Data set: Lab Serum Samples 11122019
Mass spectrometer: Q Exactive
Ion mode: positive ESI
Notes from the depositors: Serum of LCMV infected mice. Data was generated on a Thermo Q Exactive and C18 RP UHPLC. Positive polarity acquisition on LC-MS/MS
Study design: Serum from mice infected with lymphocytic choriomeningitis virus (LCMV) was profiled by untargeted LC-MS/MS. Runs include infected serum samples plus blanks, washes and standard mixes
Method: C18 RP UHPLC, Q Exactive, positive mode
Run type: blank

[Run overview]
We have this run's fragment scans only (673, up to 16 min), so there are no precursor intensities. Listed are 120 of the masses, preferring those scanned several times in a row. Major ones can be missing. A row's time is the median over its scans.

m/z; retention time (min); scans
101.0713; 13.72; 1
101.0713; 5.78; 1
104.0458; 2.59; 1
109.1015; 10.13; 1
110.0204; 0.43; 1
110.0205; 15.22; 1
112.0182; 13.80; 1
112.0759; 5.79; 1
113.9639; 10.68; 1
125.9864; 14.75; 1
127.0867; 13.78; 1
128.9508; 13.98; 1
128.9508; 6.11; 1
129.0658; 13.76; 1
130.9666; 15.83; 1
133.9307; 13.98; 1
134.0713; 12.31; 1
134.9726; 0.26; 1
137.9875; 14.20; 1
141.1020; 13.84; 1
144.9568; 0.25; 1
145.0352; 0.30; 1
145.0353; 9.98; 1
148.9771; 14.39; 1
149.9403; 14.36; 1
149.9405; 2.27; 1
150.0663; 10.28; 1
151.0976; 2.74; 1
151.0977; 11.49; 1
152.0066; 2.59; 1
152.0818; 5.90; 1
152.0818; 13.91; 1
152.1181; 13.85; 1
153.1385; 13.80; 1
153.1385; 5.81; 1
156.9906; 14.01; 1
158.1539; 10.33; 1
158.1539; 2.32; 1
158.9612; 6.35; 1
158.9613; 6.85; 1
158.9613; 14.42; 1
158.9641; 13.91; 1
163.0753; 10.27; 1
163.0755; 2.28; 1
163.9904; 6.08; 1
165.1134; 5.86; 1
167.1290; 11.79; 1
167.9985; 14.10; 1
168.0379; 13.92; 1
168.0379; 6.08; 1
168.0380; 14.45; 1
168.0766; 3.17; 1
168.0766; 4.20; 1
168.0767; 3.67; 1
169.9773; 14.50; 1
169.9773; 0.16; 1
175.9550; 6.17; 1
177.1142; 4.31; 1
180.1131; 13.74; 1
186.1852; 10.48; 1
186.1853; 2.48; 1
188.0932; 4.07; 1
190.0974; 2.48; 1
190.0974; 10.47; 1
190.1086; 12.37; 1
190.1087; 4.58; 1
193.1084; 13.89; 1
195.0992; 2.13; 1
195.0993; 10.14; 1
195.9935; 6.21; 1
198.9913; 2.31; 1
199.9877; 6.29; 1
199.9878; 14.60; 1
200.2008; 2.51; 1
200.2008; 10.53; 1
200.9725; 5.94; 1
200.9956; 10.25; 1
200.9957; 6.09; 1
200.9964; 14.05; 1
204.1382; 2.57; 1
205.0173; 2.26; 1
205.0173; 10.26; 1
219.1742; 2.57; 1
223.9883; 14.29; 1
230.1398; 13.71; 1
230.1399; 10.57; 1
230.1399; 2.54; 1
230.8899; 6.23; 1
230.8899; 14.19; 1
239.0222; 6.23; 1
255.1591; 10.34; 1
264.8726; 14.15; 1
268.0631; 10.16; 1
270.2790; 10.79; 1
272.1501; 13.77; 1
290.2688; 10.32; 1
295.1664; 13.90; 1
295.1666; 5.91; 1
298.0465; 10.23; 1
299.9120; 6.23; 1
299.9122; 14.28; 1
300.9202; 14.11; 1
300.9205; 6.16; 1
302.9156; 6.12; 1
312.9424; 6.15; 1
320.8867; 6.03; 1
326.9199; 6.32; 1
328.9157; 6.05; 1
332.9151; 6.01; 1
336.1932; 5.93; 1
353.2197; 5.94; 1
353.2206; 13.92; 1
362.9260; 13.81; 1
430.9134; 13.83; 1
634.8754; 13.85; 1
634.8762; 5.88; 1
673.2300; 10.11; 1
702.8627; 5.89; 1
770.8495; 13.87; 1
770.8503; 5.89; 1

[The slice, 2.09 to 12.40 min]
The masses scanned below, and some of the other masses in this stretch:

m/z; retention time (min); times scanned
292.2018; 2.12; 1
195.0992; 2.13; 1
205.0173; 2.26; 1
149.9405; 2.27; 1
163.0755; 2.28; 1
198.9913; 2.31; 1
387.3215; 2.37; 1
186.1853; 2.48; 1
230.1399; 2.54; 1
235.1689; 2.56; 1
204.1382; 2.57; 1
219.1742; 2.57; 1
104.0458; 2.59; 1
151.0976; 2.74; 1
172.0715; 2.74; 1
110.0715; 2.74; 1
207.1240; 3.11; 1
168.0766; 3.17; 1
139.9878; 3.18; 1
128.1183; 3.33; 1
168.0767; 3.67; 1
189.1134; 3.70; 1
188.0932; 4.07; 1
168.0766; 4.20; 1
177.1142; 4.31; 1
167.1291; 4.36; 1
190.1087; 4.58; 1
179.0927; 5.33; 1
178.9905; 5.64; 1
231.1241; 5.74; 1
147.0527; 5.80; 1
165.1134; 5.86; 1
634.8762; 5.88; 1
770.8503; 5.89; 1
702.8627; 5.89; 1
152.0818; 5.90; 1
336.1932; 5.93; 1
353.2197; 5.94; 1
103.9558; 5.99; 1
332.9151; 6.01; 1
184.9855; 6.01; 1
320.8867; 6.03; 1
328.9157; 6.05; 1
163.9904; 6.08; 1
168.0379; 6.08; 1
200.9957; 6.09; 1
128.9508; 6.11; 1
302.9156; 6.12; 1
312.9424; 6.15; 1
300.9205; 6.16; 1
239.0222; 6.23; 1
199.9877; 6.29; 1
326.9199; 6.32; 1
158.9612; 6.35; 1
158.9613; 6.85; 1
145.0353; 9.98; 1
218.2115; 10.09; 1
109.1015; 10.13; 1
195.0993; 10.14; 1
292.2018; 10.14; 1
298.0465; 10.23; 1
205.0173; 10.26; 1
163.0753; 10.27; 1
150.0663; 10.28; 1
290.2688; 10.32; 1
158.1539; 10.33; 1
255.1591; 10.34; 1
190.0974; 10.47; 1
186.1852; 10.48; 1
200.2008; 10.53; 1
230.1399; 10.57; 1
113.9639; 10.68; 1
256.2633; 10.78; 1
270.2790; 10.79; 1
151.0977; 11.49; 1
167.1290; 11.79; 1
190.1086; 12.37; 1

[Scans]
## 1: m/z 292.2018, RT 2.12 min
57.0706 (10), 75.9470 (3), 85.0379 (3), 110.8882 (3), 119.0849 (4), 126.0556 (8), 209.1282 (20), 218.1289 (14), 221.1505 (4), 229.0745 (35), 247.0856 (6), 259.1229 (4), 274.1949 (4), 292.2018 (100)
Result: By mass alone: 126.0556 C6H8NO2+, 57.0706 C4H9+.

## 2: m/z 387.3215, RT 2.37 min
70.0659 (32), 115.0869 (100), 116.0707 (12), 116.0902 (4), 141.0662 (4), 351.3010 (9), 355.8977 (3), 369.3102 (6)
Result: [M+H]+ of C21H42N2O4. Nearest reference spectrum 3-hydroxyhexadecanoyl ornithine, C(CCCCCCCCCCCC)C(O)CC(=O)NC(CCCN)C(=O)O; the fit is partial, so an isomer is as likely. The isomer (3-hydroxypentadecanoyl)lysine fits about as well.

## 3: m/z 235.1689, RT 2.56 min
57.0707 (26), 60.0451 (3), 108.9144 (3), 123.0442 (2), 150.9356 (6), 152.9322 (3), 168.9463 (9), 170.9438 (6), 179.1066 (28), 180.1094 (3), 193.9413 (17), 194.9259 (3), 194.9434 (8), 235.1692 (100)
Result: Fragment formulas: 179.1066 C11H15O2+, 123.0442 C7H7O2+, 57.0707 C4H9+. Composition C15H23O2+; not identified further. (p = 0.97).
Ranked candidates for C15H22O2 [M+H]+: 0.25 Petasol, C=C(C)C1CC2(C)C(=CC1=O)CCC(O)C2C; 0.20 3,5-Ditert-butyl-4-hydroxybenzaldehyde, CC(C)(C)c1cc(C=O)cc(C(C)(C)C)c1O; 0.08 3,5-Di-tert-butylsalicylaldehyde, CC(C)(C)c1cc(C=O)c(O)c(C(C)(C)C)c1; 0.47 other

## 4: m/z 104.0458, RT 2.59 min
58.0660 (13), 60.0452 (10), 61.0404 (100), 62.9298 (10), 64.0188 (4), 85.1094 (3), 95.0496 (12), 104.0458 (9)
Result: Composition C2H6N3O2+; not identified further. (p = 0.99)

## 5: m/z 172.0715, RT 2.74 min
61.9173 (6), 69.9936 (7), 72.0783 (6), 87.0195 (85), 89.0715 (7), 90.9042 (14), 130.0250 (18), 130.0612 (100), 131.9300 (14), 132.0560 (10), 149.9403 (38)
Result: Ion C6H10N3O3+, likely [M+H]+ of C6H9N3O3; structure open. (p = 0.91)

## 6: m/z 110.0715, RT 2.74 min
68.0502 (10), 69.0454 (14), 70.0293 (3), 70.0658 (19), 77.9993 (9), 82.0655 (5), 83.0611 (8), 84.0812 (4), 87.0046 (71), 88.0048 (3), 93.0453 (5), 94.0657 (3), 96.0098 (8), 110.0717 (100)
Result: Losses from the precursor: HCN to 83.0611. Ion C5H8N3+, likely [M+H]+ of C5H7N3; structure open.

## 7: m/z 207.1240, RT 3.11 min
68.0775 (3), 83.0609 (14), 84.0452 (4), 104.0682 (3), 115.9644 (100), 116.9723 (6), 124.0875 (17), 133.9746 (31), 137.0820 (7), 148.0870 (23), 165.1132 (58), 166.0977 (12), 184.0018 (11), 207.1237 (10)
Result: Losses from the precursor: C2H2O to 165.1132. Composition C10H15N4O+; not identified further. This scan alone may not settle the call. Some main peaks are unassigned, so the spectrum may be mixed.

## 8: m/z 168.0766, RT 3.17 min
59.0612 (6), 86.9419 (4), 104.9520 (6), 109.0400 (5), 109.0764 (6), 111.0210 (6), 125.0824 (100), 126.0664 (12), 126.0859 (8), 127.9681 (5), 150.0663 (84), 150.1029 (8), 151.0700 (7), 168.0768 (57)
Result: Losses from the precursor: H2O to 150.0663, C2H2O to 126.0664. Ion C7H10N3O2+, likely [M+H]+ of C7H9N3O2; structure open.

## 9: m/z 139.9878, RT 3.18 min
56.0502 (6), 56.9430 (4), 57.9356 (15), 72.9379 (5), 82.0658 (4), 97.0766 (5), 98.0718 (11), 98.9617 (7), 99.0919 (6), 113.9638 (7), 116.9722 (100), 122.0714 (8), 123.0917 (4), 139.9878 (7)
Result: Reads as nickel adduct ion (NiC4H6N2+). (p = 0.60)

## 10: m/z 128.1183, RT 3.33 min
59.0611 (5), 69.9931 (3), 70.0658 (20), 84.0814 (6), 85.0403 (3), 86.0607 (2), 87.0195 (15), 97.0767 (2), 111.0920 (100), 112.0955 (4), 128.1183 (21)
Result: Level 3: related to the [M+H]+ ion of 1-Methylhistamine, Cn1cnc(CCN)c1, with +H2 (+2.0157 Da). (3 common, 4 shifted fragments) That gives C6H13N3 ([M+H]+). The formula is firmer than the structure.

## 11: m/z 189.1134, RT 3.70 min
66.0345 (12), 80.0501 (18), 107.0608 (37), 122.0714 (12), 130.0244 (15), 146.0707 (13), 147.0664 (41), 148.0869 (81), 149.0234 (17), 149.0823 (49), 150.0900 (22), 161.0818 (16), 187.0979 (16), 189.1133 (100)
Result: Losses from the precursor: C2H4 to 161.0818, C3H6 to 147.0664. Tentative composition C10H13N4+. This spectrum alone may not be enough to confirm it. (p = 0.70)

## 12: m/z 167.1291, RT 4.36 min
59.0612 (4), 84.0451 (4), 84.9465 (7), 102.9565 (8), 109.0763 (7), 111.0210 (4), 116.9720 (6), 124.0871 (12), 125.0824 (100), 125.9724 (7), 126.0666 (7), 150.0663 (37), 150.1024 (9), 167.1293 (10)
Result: Composition C8H15N4+; not identified further. (p = 0.97)

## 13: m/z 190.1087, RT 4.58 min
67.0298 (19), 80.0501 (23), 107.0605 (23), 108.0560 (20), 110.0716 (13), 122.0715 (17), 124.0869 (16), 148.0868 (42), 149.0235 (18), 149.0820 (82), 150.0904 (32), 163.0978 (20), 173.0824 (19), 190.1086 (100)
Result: Composition C9H12N5+; not identified further. (p = 0.97)

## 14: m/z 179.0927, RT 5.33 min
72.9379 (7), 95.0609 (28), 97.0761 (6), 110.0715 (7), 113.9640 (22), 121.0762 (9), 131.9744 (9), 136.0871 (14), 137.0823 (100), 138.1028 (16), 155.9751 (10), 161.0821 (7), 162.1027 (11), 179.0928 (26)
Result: Losses from the precursor: C2H2O to 137.0823, HNCO to 136.0871. Peaks explained: 137.0823 C6H9N4+, 136.0871 C7H10N3+, 121.0762 C7H9N2+, 95.0609 C5H7N2+. Tentative composition C8H11N4O+. (p = 0.78)

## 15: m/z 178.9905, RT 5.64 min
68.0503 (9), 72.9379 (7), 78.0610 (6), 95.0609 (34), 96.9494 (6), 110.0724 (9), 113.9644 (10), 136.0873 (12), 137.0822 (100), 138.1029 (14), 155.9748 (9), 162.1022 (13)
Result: No annotation.

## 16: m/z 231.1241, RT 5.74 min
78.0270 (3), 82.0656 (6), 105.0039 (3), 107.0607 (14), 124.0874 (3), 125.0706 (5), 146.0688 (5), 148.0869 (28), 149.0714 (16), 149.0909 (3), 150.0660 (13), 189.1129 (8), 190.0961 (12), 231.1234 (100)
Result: By mass alone: 148.0869 C8H10N3+, 124.0874 C6H10N3+, 107.0607 C6H7N2+, 82.0656 C5H8N+. Candidate ion formulas, none certain: C12H15N4O+, score 0.39.

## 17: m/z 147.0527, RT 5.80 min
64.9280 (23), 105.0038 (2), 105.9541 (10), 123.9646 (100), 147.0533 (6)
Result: Likely inorganic or metal-containing ion. (p = 0.80)

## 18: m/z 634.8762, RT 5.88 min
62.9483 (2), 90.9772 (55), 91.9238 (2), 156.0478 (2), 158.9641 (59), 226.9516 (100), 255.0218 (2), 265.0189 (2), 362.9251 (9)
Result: Likely salt cluster ion. (p = 0.80)

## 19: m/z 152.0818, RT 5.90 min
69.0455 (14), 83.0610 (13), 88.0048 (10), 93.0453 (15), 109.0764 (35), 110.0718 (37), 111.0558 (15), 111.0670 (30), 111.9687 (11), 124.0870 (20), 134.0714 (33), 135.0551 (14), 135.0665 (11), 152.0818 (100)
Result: Composition C7H10N3O+; not identified further. (p = 1.00)

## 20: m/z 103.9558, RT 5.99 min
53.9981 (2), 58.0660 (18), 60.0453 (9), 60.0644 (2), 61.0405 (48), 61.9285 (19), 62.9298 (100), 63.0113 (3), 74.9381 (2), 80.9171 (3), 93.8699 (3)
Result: Not annotated.

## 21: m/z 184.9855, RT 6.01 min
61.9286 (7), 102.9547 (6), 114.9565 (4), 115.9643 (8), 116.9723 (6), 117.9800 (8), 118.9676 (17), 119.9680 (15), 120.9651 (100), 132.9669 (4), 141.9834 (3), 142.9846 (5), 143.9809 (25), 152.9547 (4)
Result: Likely inorganic or metal-containing ion. (p = 0.80)

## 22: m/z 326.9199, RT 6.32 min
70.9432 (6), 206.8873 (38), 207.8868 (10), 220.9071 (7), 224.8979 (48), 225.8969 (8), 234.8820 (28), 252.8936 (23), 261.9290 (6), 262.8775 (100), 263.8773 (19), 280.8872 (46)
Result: Likely inorganic or metal-containing ion. (p = 0.80)

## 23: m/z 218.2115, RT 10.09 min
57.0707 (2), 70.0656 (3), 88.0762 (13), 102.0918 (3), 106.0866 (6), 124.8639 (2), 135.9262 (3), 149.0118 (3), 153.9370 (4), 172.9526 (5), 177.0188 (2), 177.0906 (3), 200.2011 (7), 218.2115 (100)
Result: Composition C12H28NO2+; not identified further. (p = 1.00) Likely class: Fatty Acyls.

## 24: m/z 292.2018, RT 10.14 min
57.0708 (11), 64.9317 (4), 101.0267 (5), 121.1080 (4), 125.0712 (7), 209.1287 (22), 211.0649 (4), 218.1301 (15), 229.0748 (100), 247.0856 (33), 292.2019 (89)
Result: By mass alone: 125.0712 C6H9N2O+, 57.0708 C4H9+.

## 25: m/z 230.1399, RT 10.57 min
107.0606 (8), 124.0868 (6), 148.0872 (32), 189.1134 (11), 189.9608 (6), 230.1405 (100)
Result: Assigned ions: 189.1134 C10H13N4+, 148.0872 C8H10N3+, 124.0868 C6H10N3+, 107.0606 C6H7N2+. Composition C12H16N5+; not identified further. (p = 0.93)

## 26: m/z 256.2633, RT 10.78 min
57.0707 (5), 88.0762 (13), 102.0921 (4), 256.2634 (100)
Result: Fragment formulas: 102.0921 C5H12NO+, 88.0762 C4H10NO+, 57.0707 C4H9+. Ion C16H34NO+, likely [M+H]+ of C16H33NO; structure open. (p = 0.98).
Ranked candidates for C16H33NO [M+H]+: 0.26 Palmitamide, CCCCCCCCCCCCCCCC(N)=O; 0.04 4-Dodecylmorpholine, CCCCCCCCCCCCN1CCOCC1; 0.70 other

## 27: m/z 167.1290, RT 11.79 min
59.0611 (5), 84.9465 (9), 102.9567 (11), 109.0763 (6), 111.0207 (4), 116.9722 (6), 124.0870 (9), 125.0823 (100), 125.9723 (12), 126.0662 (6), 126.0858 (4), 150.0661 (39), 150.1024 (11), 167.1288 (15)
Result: Peaks explained: 150.1024 C8H12N3+, 125.0823 C5H9N4+. Composition C8H15N4+; not identified further. (p = 0.97)

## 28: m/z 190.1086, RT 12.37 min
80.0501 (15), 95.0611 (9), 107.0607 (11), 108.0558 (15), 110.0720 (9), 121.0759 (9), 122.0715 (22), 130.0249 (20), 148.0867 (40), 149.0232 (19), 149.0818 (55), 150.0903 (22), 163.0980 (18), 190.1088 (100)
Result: Peaks explained: 149.0818 C7H9N4+, 148.0867 C8H10N3+, 122.0715 C6H8N3+. Composition C9H12N5+; not identified further. (p = 0.99)

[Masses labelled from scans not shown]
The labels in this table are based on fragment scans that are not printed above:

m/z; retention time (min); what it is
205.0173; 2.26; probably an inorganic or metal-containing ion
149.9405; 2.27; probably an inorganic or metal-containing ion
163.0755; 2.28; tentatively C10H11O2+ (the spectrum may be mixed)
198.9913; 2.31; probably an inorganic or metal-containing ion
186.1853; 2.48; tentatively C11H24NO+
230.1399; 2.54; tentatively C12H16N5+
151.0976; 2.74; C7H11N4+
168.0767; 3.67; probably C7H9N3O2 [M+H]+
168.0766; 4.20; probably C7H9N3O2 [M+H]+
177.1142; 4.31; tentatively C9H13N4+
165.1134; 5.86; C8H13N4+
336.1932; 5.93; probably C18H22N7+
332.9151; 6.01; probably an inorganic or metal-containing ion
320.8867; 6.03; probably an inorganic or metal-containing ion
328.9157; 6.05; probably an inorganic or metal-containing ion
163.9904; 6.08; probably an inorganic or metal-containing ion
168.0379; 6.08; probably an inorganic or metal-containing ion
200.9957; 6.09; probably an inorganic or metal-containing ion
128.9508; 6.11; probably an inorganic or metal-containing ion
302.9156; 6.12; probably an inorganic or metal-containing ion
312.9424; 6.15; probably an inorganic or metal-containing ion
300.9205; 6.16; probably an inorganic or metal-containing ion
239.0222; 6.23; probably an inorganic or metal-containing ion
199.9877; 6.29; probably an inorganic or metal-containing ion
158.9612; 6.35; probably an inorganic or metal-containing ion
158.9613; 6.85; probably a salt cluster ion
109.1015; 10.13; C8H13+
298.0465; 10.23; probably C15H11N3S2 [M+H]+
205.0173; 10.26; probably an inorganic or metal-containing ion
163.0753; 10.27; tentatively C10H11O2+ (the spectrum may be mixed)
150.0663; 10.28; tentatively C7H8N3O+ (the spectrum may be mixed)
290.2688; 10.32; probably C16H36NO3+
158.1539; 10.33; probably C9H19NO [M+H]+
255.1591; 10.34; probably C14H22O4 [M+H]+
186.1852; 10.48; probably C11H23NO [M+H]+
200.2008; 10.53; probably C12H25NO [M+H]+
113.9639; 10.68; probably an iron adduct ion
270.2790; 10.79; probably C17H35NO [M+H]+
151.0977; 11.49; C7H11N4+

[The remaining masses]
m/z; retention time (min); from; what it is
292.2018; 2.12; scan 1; unlabelled
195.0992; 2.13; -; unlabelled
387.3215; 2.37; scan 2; tentatively 3-hydroxyhexadecanoyl ornithine or an isomer, C21H42N2O4 [M+H]+
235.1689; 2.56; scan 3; C15H23O2+
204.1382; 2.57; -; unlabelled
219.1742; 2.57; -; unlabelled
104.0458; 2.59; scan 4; C2H6N3O2+
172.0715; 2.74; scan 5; probably C6H9N3O3 [M+H]+
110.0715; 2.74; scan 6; probably C5H7N3 [M+H]+
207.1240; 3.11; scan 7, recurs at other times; probably C10H15N4O+ (the spectrum may be mixed) (perhaps background, or a peak's tail)
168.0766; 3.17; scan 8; probably C7H9N3O2 [M+H]+
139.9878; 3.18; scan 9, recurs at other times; probably a nickel adduct ion (perhaps background, or a peak's tail)
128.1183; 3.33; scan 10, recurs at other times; probably C6H13N3 [M+H]+ (perhaps background, or a peak's tail)
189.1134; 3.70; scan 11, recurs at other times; tentatively C10H13N4+ (perhaps background, or a peak's tail)
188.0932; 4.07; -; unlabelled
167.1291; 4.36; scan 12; C8H15N4+
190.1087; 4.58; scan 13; C9H12N5+
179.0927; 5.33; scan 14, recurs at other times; tentatively C8H11N4O+ (perhaps background, or a peak's tail)
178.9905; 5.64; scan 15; unlabelled
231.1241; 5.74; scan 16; unlabelled
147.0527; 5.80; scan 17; probably an inorganic or metal-containing ion
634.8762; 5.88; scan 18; probably a salt cluster ion
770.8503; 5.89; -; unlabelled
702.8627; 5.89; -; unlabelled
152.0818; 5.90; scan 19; C7H10N3O+
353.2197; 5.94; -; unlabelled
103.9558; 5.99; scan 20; unlabelled
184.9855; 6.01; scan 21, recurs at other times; probably an inorganic or metal-containing ion (perhaps background, or a peak's tail)
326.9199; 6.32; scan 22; probably an inorganic or metal-containing ion
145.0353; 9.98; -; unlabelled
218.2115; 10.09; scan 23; C12H28NO2+
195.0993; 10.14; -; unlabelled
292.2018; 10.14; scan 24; unlabelled
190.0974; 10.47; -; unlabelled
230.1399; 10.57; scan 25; C12H16N5+
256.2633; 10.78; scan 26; probably C16H33NO [M+H]+
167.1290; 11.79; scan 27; C8H15N4+
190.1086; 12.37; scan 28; C9H12N5+